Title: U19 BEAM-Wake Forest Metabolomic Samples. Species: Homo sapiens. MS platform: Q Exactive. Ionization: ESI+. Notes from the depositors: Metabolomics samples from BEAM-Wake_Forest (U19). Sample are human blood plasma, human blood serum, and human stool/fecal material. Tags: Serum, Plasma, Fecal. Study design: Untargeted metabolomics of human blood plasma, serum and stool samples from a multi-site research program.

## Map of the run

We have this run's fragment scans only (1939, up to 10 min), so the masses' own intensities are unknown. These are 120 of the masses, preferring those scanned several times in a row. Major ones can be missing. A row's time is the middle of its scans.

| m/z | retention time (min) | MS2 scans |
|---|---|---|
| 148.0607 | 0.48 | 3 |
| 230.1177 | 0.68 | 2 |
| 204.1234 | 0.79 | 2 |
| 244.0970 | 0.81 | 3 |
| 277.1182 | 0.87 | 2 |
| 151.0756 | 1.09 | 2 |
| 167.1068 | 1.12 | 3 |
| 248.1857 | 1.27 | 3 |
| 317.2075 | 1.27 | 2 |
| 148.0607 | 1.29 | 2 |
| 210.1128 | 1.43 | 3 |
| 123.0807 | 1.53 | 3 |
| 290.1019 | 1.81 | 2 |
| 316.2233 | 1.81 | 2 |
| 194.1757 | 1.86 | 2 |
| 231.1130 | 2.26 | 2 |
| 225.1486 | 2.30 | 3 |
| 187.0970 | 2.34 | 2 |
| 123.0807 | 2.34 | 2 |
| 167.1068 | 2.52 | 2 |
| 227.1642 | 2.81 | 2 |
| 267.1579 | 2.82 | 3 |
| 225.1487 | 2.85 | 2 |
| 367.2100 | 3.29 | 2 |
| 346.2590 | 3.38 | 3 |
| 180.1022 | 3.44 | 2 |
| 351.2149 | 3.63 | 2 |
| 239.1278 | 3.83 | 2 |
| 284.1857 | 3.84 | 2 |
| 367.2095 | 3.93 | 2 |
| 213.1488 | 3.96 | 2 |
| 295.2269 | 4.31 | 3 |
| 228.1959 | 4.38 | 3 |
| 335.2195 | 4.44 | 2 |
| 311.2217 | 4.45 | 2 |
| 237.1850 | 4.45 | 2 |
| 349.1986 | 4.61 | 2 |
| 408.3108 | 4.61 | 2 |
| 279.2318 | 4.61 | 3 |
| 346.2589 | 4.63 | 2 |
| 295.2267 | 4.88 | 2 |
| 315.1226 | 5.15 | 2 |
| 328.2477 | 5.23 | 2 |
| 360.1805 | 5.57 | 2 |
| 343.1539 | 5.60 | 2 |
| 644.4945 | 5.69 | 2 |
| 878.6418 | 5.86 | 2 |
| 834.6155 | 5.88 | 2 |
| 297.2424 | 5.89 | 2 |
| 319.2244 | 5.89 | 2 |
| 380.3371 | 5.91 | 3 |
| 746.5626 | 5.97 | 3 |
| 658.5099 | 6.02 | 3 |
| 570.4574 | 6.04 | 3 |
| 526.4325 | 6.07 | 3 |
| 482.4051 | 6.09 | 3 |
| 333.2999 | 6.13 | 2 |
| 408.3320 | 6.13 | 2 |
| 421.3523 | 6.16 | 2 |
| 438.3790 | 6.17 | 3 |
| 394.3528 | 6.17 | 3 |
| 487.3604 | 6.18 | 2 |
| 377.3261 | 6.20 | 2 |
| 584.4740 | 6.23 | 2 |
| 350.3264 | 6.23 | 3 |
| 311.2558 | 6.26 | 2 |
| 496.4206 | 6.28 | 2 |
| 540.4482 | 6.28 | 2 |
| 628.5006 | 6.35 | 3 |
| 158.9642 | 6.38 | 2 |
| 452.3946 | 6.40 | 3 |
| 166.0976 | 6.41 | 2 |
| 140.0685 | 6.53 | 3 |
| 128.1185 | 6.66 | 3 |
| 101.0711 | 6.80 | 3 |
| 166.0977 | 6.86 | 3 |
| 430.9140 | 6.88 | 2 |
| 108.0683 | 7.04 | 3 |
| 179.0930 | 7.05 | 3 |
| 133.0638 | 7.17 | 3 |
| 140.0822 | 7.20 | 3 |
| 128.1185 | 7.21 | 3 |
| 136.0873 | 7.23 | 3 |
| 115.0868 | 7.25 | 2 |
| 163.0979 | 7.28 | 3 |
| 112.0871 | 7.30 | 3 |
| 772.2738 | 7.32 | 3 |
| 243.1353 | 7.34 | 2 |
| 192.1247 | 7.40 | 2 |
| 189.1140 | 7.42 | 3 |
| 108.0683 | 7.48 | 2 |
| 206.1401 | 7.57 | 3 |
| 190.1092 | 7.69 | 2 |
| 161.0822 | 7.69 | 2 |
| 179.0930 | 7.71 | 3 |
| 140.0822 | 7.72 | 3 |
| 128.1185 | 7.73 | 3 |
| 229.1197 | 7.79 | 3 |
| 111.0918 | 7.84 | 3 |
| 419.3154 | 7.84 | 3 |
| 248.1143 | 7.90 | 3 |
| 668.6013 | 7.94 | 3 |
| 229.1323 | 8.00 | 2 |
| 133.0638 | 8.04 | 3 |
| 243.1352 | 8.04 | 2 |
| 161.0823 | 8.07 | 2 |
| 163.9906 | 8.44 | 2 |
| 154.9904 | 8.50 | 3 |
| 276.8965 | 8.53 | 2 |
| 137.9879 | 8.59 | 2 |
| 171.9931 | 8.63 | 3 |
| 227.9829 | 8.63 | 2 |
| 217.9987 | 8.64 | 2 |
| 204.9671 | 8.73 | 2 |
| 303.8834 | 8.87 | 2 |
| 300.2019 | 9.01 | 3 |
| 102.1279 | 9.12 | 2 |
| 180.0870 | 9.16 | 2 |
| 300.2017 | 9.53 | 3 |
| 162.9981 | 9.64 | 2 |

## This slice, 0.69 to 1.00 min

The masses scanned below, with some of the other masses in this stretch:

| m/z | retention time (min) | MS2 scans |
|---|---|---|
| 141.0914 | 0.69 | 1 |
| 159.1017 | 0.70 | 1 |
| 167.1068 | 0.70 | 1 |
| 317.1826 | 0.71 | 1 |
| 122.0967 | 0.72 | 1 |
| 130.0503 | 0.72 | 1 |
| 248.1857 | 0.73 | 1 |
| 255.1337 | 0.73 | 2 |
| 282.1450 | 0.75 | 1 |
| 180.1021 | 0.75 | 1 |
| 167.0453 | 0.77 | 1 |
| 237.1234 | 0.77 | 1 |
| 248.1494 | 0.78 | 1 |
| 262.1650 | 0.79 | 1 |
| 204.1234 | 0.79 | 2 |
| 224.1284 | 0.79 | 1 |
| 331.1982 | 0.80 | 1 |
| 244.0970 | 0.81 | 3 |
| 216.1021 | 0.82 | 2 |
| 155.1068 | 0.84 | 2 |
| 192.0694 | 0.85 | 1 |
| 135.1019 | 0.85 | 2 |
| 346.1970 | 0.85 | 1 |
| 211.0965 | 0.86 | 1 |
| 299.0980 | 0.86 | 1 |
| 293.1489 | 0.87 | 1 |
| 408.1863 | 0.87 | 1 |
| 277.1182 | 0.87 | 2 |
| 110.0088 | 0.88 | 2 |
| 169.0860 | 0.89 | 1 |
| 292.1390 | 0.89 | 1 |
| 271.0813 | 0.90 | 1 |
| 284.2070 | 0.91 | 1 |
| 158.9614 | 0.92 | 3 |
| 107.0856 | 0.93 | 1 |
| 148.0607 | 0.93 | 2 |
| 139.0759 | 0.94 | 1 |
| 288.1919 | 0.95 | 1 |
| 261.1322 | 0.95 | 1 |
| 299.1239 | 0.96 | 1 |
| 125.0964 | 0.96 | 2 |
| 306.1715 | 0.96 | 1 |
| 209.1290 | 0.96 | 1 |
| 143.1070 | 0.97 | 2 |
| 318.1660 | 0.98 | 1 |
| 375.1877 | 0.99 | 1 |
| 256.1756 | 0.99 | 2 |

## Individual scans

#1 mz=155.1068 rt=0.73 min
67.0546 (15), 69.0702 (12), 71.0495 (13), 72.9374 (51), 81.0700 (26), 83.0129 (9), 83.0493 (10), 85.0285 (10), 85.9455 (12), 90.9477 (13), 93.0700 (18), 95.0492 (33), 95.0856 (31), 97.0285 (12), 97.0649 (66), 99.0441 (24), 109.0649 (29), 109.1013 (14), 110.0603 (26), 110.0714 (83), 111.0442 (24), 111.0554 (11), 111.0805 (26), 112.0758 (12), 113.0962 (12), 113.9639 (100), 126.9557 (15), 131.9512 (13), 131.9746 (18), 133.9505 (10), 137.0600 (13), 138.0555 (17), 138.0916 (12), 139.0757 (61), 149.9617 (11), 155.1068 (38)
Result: Likely formula C9H14O2 ([M+H]+, ion C9H15O2+). Estimated probability 0.93.
Annotated peaks:
  67.0546 C5H7+ (loss of C4H8O2)
  69.0702 C5H9+ (loss of C4H6O2)
  71.0495 C4H7O+ (loss of C5H8O)
  81.0700 C6H9+ (loss of C3H6O2)
  83.0129 C4H3O2+ (loss of C5H12)
  83.0493 C5H7O+ (loss of C4H8O)
  85.0285 C4H5O2+ (loss of C5H10)
  93.0700 C7H9+ (loss of C2H6O2)
  95.0492 C6H7O+ (loss of C3H8O)
  95.0856 C7H11+ (loss of C2H4O2)
  97.0285 C5H5O2+ (loss of C4H10)
  97.0649 C6H9O+ (loss of C3H6O)
  99.0441 C5H7O2+ (loss of C4H8)
  109.0649 C7H9O+ (loss of C2H6O)
  109.1013 C8H13+ (loss of CH2O2)
  111.0442 C6H7O2+ (loss of C3H8)
  111.0805 C7H11O+ (loss of C2H4O)
  113.0962 C7H13O+ (loss of C2H2O)
  139.0757 C8H11O2+ (loss of CH4)
  155.1068 C9H15O2+ precursor

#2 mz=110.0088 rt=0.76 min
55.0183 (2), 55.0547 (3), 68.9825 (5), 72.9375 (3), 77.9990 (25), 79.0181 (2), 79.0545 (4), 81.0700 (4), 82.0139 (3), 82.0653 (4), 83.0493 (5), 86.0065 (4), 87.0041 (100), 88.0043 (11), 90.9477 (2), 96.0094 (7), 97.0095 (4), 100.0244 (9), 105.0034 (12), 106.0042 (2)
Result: Probably not a sample metabolite as such: magnesium adduct ion, MgC3H4NO2+. Estimated probability 0.94.

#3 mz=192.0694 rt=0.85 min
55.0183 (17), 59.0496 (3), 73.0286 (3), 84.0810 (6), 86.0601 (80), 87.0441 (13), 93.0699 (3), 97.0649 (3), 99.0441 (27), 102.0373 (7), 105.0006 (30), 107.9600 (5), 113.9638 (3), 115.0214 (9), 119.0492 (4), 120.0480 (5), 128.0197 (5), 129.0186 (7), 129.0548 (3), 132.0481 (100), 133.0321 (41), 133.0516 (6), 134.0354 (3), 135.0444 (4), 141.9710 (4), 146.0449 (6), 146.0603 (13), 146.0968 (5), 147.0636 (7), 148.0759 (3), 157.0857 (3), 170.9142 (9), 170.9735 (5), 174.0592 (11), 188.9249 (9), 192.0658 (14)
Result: Likely 3-(2-acetamidoethylsulfanyl)propanoic acid, CC(=O)NCCSCCC(=O)O (C7H13NO3S, [M+H]+). Estimated probability 0.70. Class: Carboxylic acids and derivatives.
Annotated peaks:
  55.0183 C3H3O+
  84.0810 C5H10N+
  86.0601 C4H8NO+ (*CCNC(C)=O)
  87.0441 C4H7O2+
  99.0441 C5H7O2+ (loss of C2H7NOS)
  102.0373 C4H8NS+ (loss of C3H6O3)
  105.0006 C3H5O2S+ (loss of C4H9NO)
  115.0214 C5H7OS+ (loss of C2H7NO2)
  120.0480 C4H10NOS+ (*SCCNC(C)=O)
  132.0481 C5H10NOS+ (*CSCCNC(C)=O)
  133.0321 C5H9O2S+ (*CCSCCC(=O)O)
  174.0592 C7H12NO2S+ (loss of H2O)
Chance of each structure for C7H13NO3S [M+H]+:
  3-(2-acetamidoethylsulfanyl)propanoic acid, CC(=O)NCCSCCC(=O)O, p=0.70
  not listed, p=0.30

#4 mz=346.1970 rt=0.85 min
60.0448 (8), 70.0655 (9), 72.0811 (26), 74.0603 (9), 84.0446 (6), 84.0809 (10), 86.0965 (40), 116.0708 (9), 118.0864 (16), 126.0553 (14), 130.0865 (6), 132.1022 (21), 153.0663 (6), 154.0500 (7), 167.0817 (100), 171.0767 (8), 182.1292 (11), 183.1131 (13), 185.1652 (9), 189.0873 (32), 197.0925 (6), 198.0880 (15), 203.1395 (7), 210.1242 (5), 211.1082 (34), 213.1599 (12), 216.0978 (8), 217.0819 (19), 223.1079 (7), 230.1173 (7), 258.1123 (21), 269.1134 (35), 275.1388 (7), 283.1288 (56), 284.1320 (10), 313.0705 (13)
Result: Likely formula C15H27N3O6 ([M+H]+, ion C15H28N3O6+). A better scan would help confirm this. Estimated probability 0.87.
Annotated peaks:
  60.0448 C2H6NO+
  70.0655 C4H8N+
  72.0811 C4H10N+
  74.0603 C3H8NO+
  84.0446 C4H6NO+
  84.0809 C5H10N+
  86.0965 C5H12N+
  116.0708 C5H10NO2+
  118.0864 C5H12NO2+
  126.0553 C6H8NO2+
  130.0865 C6H12NO2+
  132.1022 C6H14NO2+
  153.0663 C7H9N2O2+
  154.0500 C7H8NO3+
  167.0817 C8H11N2O2+
  171.0767 C7H11N2O3+
  182.1292 C9H16N3O+
  183.1131 C9H15N2O2+
  185.1652 C10H21N2O+
  189.0873 C7H13N2O4+
  197.0925 C9H13N2O3+
  198.0880 C8H12N3O3+
  203.1395 C9H19N2O3+
  210.1242 C10H16N3O2+
  211.1082 C10H15N2O3+
  213.1599 C11H21N2O2+
  216.0978 C8H14N3O4+
  217.0819 C8H13N2O5+
  230.1173 C14H16NO2+
  269.1134 C12H17N2O5+
  275.1388 C15H19N2O3+
  283.1288 C13H19N2O5+

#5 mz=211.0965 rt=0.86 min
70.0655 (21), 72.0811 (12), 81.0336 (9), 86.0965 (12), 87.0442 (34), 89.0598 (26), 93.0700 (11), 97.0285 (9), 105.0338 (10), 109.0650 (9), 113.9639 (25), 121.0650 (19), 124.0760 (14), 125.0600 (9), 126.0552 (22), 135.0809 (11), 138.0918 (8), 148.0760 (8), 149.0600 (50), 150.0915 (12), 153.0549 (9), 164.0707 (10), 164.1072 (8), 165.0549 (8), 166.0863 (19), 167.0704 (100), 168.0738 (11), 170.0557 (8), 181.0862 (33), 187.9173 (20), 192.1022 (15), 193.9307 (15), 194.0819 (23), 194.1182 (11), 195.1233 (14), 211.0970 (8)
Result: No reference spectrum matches. Formula: undetermined. Mass differences fit CH2O to 181.0862. Low-mass fragments fit 167.0704 C9H11O3+, 153.0549 C8H9O3+, 150.0915 C9H12NO+, 138.0918 C8H12NO+, 135.0809 C9H11O+, 125.0600 C7H9O2+, 121.0650 C8H9O+, 109.0650 C7H9O+, 97.0285 C5H5O2+, 93.0700 C7H9+, 89.0598 C4H9O2+, 87.0442 C4H7O2+, 81.0336 C5H5O+, 72.0811 C4H10N+, 70.0655 C4H8N+.

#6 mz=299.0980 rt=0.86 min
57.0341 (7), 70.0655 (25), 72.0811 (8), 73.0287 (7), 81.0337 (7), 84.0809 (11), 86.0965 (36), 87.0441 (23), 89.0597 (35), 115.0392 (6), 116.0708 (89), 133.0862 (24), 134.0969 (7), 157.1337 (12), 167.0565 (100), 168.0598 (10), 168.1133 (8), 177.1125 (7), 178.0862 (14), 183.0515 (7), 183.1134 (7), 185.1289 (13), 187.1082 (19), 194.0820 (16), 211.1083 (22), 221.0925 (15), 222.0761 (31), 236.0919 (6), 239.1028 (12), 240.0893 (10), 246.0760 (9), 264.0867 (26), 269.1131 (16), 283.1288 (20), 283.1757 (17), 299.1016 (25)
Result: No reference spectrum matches. Formula: undetermined. Mass differences fit C5H8O4 to 167.0565. Low-mass fragments fit 168.1133 C8H14N3O+, 167.0565 C6H7N4O2+, 133.0862 C6H13O3+, 116.0708 C5H10NO2+, 115.0392 C5H7O3+, 89.0597 C4H9O2+, 87.0441 C4H7O2+, 86.0965 C5H12N+, 84.0809 C5H10N+, 81.0337 C5H5O+, 73.0287 C3H5O2+, 72.0811 C4H10N+, 70.0655 C4H8N+, 57.0341 C3H5O+.

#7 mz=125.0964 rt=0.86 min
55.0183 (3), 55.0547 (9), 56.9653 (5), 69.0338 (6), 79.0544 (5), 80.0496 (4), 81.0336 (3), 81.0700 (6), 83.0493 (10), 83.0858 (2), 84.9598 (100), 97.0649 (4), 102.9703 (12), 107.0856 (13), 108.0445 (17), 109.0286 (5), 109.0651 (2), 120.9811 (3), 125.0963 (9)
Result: Likely formula C8H12O ([M+H]+, ion C8H13O+). Much of the strong signal is not assigned to this ion.

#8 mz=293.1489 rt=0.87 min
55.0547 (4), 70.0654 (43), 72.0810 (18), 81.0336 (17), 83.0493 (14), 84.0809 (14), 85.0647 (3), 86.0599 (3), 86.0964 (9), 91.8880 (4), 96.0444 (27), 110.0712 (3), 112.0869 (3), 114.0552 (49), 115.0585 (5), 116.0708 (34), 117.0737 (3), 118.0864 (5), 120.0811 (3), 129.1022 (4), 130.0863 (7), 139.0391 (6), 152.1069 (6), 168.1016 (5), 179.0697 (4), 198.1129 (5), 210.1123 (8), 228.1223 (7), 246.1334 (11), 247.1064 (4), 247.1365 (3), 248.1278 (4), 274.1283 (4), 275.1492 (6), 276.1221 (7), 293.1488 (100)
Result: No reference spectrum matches. Formula candidates: C15H21N2O4+, score 0.62. Top candidate: [M+H]+ of C15H20N2O4. If C15H21N2O4+: fragment formulas: 248.1278 C14H18NO3+, 210.1123 C11H16NO3+, 198.1129 C10H16NO3+, 179.0697 C10H11O3+, 168.1016 C9H14NO2+, 152.1069 C9H14NO+, 139.0391 C7H7O3+, 130.0863 C6H12NO2+, 129.1022 C6H13N2O+, 120.0811 C8H10N+, 118.0864 C5H12NO2+, 116.0708 C5H10NO2+, 114.0552 C5H8NO2+, 96.0444 C5H6NO+, 86.0964 C5H12N+, 86.0599 C4H8NO+, 85.0647 C5H9O+, 84.0809 C5H10N+, 83.0493 C5H7O+, 81.0336 C5H5O+, 72.0810 C4H10N+, 70.0654 C4H8N+, 55.0547 C4H7+. Mass differences fit NH3 to 276.1221.

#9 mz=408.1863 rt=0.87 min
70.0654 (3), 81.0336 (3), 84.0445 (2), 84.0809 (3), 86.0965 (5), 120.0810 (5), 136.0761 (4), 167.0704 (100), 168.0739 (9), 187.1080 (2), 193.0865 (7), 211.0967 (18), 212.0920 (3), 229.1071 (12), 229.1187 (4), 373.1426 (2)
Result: Tentatively COc1cc(CC(O)CO)cc(OC)c1OC1OC(CO)C(O)C(O)C1O or a related isomer (C17H26O10, [M+NH4]+). Estimated probability 0.51.
Annotated peaks:
  167.0704 C9H11O3+
  193.0865 C11H13O3+
  211.0967 C11H15O4+
  229.1071 C11H17O5+

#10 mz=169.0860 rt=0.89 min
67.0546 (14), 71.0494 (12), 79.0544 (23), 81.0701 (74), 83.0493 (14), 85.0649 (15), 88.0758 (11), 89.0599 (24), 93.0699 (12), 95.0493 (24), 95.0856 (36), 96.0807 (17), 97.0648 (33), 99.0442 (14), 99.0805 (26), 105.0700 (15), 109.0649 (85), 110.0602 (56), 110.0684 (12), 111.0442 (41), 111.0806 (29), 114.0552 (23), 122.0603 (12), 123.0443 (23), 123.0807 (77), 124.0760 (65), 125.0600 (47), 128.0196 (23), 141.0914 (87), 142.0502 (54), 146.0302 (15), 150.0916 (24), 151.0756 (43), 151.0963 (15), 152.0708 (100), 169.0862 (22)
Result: Likely formula C9H12O3 ([M+H]+, ion C9H13O3+). Estimated probability 0.86.
Annotated peaks:
  67.0546 C5H7+
  71.0494 C4H7O+ (loss of C5H6O2)
  79.0544 C6H7+ (loss of C3H6O3)
  81.0701 C6H9+ (loss of C3H4O3)
  83.0493 C5H7O+ (loss of C4H6O2)
  85.0649 C5H9O+ (loss of C4H4O2)
  89.0599 C4H9O2+ (loss of C5H4O)
  93.0699 C7H9+ (loss of C2H4O3)
  95.0493 C6H7O+ (loss of C3H6O2)
  95.0856 C7H11+ (loss of C2H2O3)
  97.0648 C6H9O+ (loss of C3H4O2)
  99.0442 C5H7O2+ (loss of C4H6O)
  99.0805 C6H11O+ (loss of C3H2O2)
  105.0700 C8H9+ (loss of CH2O2 + H2O)
  109.0649 C7H9O+ (loss of C2H4O2)
  111.0442 C6H7O2+ (loss of C3H6O)
  111.0806 C7H11O+ (loss of C2H2O2)
  123.0443 C7H7O2+ (loss of C2H6O)
  123.0807 C8H11O+ (loss of CH2O2)
  125.0600 C7H9O2+ (loss of C2H4O)
  141.0914 C8H13O2+ (loss of CO)
  151.0756 C9H11O2+ (loss of H2O)
  169.0862 C9H13O3+ precursor

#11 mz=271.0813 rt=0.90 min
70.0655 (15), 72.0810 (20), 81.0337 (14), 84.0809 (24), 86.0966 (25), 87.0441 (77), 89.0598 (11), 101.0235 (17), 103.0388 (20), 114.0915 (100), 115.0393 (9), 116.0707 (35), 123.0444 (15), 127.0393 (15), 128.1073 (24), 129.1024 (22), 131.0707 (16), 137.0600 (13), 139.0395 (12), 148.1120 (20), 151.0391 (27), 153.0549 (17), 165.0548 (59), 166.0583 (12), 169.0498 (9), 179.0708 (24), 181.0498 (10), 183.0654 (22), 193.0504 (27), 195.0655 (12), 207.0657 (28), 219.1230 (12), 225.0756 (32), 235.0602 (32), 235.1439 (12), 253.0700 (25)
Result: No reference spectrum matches. Formula: undetermined. Mass differences fit H2O to 253.0700, 2 H2O to 235.0602, CH2O2 to 225.0756, CH2O2 + H2O to 207.0657. Low-mass fragments fit 169.0498 C8H9O4+, 153.0549 C8H9O3+, 139.0395 C7H7O3+, 137.0600 C8H9O2+, 131.0707 C6H11O3+, 127.0393 C6H7O3+, 123.0444 C7H7O2+, 116.0707 C5H10NO2+, 115.0393 C5H7O3+, 103.0388 C4H7O3+, 101.0235 C4H5O3+, 89.0598 C4H9O2+, 87.0441 C4H7O2+, 84.0809 C5H10N+, 81.0337 C5H5O+, 70.0655 C4H8N+.

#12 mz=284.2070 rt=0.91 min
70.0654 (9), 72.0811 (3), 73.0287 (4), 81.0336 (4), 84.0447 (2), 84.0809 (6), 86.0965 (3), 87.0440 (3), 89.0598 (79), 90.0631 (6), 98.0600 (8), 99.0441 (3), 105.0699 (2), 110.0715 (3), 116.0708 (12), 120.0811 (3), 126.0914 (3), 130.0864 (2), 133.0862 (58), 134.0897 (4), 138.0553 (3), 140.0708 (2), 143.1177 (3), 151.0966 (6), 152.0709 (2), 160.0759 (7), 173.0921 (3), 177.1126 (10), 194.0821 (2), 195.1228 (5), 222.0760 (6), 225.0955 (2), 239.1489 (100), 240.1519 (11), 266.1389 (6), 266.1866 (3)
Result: Tentatively 3,6,9,12,15-Pentaoxaheptadecan-1-ol, CCOCCOCCOCCOCCOCCO (C12H26O6, [M+NH4]+). Estimated probability 0.52. Class: Organooxygen compounds.
Annotated peaks:
  89.0598 C4H9O2+
  133.0862 C6H13O3+
  151.0966 C6H15O4+
  195.1228 C8H19O5+ (loss of C4H11NO)
  239.1489 C10H23O6+ (loss of C2H7N)
Chance of each structure for C12H26O6 [M+NH4]+:
  3,6,9,12,15-Pentaoxaheptadecan-1-ol, CCOCCOCCOCCOCCOCCO, p=0.52
  not listed, p=0.48

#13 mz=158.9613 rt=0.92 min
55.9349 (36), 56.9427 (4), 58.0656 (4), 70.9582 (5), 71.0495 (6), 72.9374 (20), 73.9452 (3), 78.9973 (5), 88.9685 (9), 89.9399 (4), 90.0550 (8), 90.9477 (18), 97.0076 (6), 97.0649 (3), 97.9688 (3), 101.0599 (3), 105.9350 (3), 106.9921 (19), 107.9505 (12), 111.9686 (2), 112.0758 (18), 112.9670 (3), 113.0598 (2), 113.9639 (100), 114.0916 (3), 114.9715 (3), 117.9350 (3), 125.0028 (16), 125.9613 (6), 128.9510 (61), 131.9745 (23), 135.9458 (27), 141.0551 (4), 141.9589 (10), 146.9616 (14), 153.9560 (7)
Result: Reads as salt cluster ion. Estimated probability 0.80.

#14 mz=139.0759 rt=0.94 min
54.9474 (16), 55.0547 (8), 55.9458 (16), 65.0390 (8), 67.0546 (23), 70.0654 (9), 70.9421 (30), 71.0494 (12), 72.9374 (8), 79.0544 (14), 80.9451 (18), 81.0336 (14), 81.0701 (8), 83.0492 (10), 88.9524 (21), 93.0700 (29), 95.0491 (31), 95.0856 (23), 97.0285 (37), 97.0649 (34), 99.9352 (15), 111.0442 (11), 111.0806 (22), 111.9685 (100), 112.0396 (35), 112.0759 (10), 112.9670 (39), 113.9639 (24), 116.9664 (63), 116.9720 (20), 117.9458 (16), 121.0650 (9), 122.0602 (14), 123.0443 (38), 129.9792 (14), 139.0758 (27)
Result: Tentative composition C8H11O2+. A better scan would help confirm this. Much of the strong signal is not assigned to this ion.

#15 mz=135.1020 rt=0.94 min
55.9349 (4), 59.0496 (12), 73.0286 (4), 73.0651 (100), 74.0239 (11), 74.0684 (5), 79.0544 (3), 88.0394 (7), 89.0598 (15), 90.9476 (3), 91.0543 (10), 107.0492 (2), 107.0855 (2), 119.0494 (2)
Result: Likely 2-(2-Ethoxyethoxy)ethanol, CCOCCOCCO (C6H14O3, [M+H]+). Estimated probability 0.76. Class: Organooxygen compounds. A better scan would help confirm this.
Annotated peaks:
  59.0496 C3H7O+ (loss of C3H8O2)
  73.0651 C4H9O+ (*CCOCC)
  89.0598 C4H9O2+ (loss of C2H6O)
Chance of each structure for C6H14O3 [M+H]+:
  2-(2-Ethoxyethoxy)ethanol, CCOCCOCCO, p=0.76
  not listed, p=0.24

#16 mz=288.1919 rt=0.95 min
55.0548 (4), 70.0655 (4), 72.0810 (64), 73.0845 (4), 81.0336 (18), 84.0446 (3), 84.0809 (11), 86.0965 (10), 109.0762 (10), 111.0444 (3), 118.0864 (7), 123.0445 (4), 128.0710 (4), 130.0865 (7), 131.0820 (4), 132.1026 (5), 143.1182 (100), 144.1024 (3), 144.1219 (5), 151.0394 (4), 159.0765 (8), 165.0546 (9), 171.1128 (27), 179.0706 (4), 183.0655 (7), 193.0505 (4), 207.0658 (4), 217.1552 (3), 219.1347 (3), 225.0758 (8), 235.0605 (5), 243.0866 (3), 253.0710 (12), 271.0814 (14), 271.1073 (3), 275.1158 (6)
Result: Tentatively Ala-Val-Val, CC(N)C(=O)NC(C(=O)NC(C(=O)O)C(C)C)C(C)C or a related isomer (C13H25N3O4, [M+H]+). Estimated probability 0.59.
Annotated peaks:
  70.0655 C4H8N+
  72.0810 C4H10N+
  81.0336 C5H5O+
  84.0809 C5H10N+
  86.0965 C5H12N+
  109.0762 C6H9N2+
  118.0864 C5H12NO2+
  130.0865 C6H12NO2+
  132.1026 C6H14NO2+
  143.1182 C7H15N2O+
  159.0765 C6H11N2O3+
  171.1128 C8H15N2O2+

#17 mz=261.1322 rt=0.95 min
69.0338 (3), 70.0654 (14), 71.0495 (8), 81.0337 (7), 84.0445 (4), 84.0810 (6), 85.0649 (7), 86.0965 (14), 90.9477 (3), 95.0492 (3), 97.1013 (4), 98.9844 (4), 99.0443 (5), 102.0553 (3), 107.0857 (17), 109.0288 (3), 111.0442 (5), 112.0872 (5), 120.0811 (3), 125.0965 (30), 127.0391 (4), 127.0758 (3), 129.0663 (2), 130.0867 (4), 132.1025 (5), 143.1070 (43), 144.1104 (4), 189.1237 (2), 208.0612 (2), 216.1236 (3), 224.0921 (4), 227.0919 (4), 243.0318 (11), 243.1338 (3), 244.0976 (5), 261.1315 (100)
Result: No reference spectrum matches. Formula: undetermined. Low-mass fragments fit 143.1070 C8H15O2+, 132.1025 C6H14NO2+, 130.0867 C6H12NO2+, 129.0663 C5H9N2O2+, 127.0758 C7H11O2+, 127.0391 C6H7O3+, 125.0965 C8H13O+, 120.0811 C8H10N+, 112.0872 C5H10N3+, 111.0442 C6H7O2+, 107.0857 C8H11+, 102.0553 C4H8NO2+, 99.0443 C5H7O2+, 97.1013 C7H13+, 95.0492 C6H7O+, 86.0965 C5H12N+, 85.0649 C5H9O+, 84.0810 C5H10N+, 84.0445 C4H6NO+, 81.0337 C5H5O+, 71.0495 C4H7O+, 70.0654 C4H8N+, 69.0338 C4H5O+.

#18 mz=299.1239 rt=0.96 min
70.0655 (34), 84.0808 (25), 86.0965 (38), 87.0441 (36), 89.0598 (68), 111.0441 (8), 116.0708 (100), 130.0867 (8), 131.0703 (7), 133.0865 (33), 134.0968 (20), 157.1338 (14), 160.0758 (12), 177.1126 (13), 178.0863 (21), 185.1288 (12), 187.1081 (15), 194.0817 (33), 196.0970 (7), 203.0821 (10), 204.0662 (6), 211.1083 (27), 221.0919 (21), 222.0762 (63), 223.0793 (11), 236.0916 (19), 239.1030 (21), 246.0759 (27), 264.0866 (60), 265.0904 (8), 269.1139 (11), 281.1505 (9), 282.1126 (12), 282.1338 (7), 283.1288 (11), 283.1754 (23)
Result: Likely formula C13H15NO6 ([M+NH4]+, ion C13H19N2O6+). Estimated probability 0.83.
Annotated peaks:
  70.0655 C4H8N+
  84.0808 C5H10N+
  86.0965 C5H12N+
  87.0441 C4H7O2+
  89.0598 C4H9O2+
  111.0441 C6H7O2+
  116.0708 C5H10NO2+
  130.0867 C6H12NO2+
  131.0703 C6H11O3+
  133.0865 C6H13O3+
  134.0968 C9H12N+
  160.0758 C10H10NO+
  178.0863 C10H12NO2+
  185.1288 C9H17N2O2+
  187.1081 C8H15N2O3+
  194.0817 C10H12NO3+
  196.0970 C10H14NO3+
  203.0821 C11H11N2O2+
  204.0662 C11H10NO3+
  211.1083 C10H15N2O3+ (loss of C3H4O3)
  221.0919 C11H13N2O3+ (loss of C2H6O3)
  222.0762 C11H12NO4+ (loss of C2H7NO2)
  236.0916 C12H14NO4+ (loss of CH5NO2)
  239.1030 C11H15N2O4+ (loss of C2H4O2)
  246.0759 C13H12NO4+ (loss of 2 H2O + NH3)
  264.0866 C13H14NO5+ (loss of H2O + NH3)
  269.1139 C12H17N2O5+ (loss of CH2O)

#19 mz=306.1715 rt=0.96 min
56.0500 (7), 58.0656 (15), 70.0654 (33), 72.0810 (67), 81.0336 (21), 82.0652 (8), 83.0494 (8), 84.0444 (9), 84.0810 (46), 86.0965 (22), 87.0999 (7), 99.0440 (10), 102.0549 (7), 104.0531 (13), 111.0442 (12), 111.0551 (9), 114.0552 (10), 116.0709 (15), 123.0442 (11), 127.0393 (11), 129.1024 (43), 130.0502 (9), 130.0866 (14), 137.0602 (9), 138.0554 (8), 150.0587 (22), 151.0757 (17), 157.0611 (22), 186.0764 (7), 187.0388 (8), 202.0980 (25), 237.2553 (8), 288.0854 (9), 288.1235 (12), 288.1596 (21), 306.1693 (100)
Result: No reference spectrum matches. Formula: undetermined. Low-mass fragments fit 151.0757 C9H11O2+, 138.0554 C7H8NO2+, 137.0602 C8H9O2+, 130.0866 C6H12NO2+, 130.0502 C5H8NO3+, 127.0393 C6H7O3+, 123.0442 C7H7O2+, 116.0709 C5H10NO2+, 114.0552 C5H8NO2+, 111.0442 C6H7O2+, 102.0549 C4H8NO2+, 99.0440 C5H7O2+, 86.0965 C5H12N+, 84.0810 C5H10N+, 84.0444 C4H6NO+, 83.0494 C5H7O+, 82.0652 C5H8N+, 81.0336 C5H5O+, 72.0810 C4H10N+, 70.0654 C4H8N+, 58.0656 C3H8N+, 56.0500 C3H6N+.

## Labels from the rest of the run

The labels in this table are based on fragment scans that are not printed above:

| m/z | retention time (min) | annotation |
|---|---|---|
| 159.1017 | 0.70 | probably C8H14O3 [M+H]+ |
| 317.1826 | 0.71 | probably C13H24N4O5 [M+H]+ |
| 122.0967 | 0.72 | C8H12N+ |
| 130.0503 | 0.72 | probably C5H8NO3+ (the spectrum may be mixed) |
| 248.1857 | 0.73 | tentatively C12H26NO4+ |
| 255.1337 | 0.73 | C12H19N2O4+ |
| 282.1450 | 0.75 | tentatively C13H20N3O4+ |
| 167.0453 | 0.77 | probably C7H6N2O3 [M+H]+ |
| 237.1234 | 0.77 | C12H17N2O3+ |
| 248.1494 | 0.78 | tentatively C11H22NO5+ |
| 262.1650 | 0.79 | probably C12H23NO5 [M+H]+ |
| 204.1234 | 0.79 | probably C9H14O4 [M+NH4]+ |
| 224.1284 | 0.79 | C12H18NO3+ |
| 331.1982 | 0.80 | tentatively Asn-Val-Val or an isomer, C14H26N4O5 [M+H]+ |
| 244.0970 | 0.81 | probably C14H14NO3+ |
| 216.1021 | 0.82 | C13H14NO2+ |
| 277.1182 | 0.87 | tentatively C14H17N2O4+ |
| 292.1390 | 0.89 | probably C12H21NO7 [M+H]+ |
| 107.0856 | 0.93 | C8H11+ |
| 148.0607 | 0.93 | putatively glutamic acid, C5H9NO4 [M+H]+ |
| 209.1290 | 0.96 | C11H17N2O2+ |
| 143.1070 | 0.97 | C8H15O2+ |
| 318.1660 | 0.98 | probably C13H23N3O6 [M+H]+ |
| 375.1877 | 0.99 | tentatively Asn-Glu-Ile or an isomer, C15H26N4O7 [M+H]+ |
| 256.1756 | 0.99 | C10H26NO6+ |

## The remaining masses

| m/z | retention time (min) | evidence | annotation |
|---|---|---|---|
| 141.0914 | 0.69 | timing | probably [M+H-H2O]+ of the molecule that gives 159.1017 (C8H14O3) |
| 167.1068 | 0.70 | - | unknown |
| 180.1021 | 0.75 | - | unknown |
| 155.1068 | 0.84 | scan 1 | probably C9H14O2 [M+H]+ |
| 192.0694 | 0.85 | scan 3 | likely 3-(2-acetamidoethylsulfanyl)propanoic acid, C7H13NO3S [M+H]+ |
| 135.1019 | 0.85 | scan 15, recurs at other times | likely 2-(2-Ethoxyethoxy)ethanol, C6H14O3 [M+H]+, usually a lab contaminant (perhaps background, or a peak's tail) |
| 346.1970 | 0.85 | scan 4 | probably C15H27N3O6 [M+H]+ |
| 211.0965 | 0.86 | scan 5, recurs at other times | unknown (perhaps background, or a peak's tail) |
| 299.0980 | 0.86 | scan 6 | unknown |
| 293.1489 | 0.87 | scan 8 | unknown |
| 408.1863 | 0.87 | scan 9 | tentatively COc1cc(CC(O)CO)cc(OC)c1OC1OC(CO)C(O)C(O)C1O or an isomer, C17H26O10 [M+NH4]+ |
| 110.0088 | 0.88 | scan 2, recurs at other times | probably a magnesium adduct ion (perhaps background, or a peak's tail) |
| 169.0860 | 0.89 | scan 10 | probably C9H12O3 [M+H]+ |
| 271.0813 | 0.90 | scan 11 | unknown |
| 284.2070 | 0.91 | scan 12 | tentatively 3,6,9,12,15-Pentaoxaheptadecan-1-ol, C12H26O6 [M+NH4]+, usually a lab contaminant |
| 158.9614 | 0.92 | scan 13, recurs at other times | probably a salt cluster ion (perhaps background, or a peak's tail) |
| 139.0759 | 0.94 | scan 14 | tentatively C8H11O2+ (the spectrum may be mixed) |
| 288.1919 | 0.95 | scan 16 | tentatively Ala-Val-Val or an isomer, C13H25N3O4 [M+H]+ |
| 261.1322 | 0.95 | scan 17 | unknown |
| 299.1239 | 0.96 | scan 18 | probably C13H15NO6 [M+NH4]+ |
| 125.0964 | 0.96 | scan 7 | probably C8H12O [M+H]+ (the spectrum may be mixed) |
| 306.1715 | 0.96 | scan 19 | unknown |

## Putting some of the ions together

- At 0.70 min, 2 masses probably come from one molecule, C8H14O3: 159.1017 [M+H]+ and 141.0914 [M+H-H2O]+.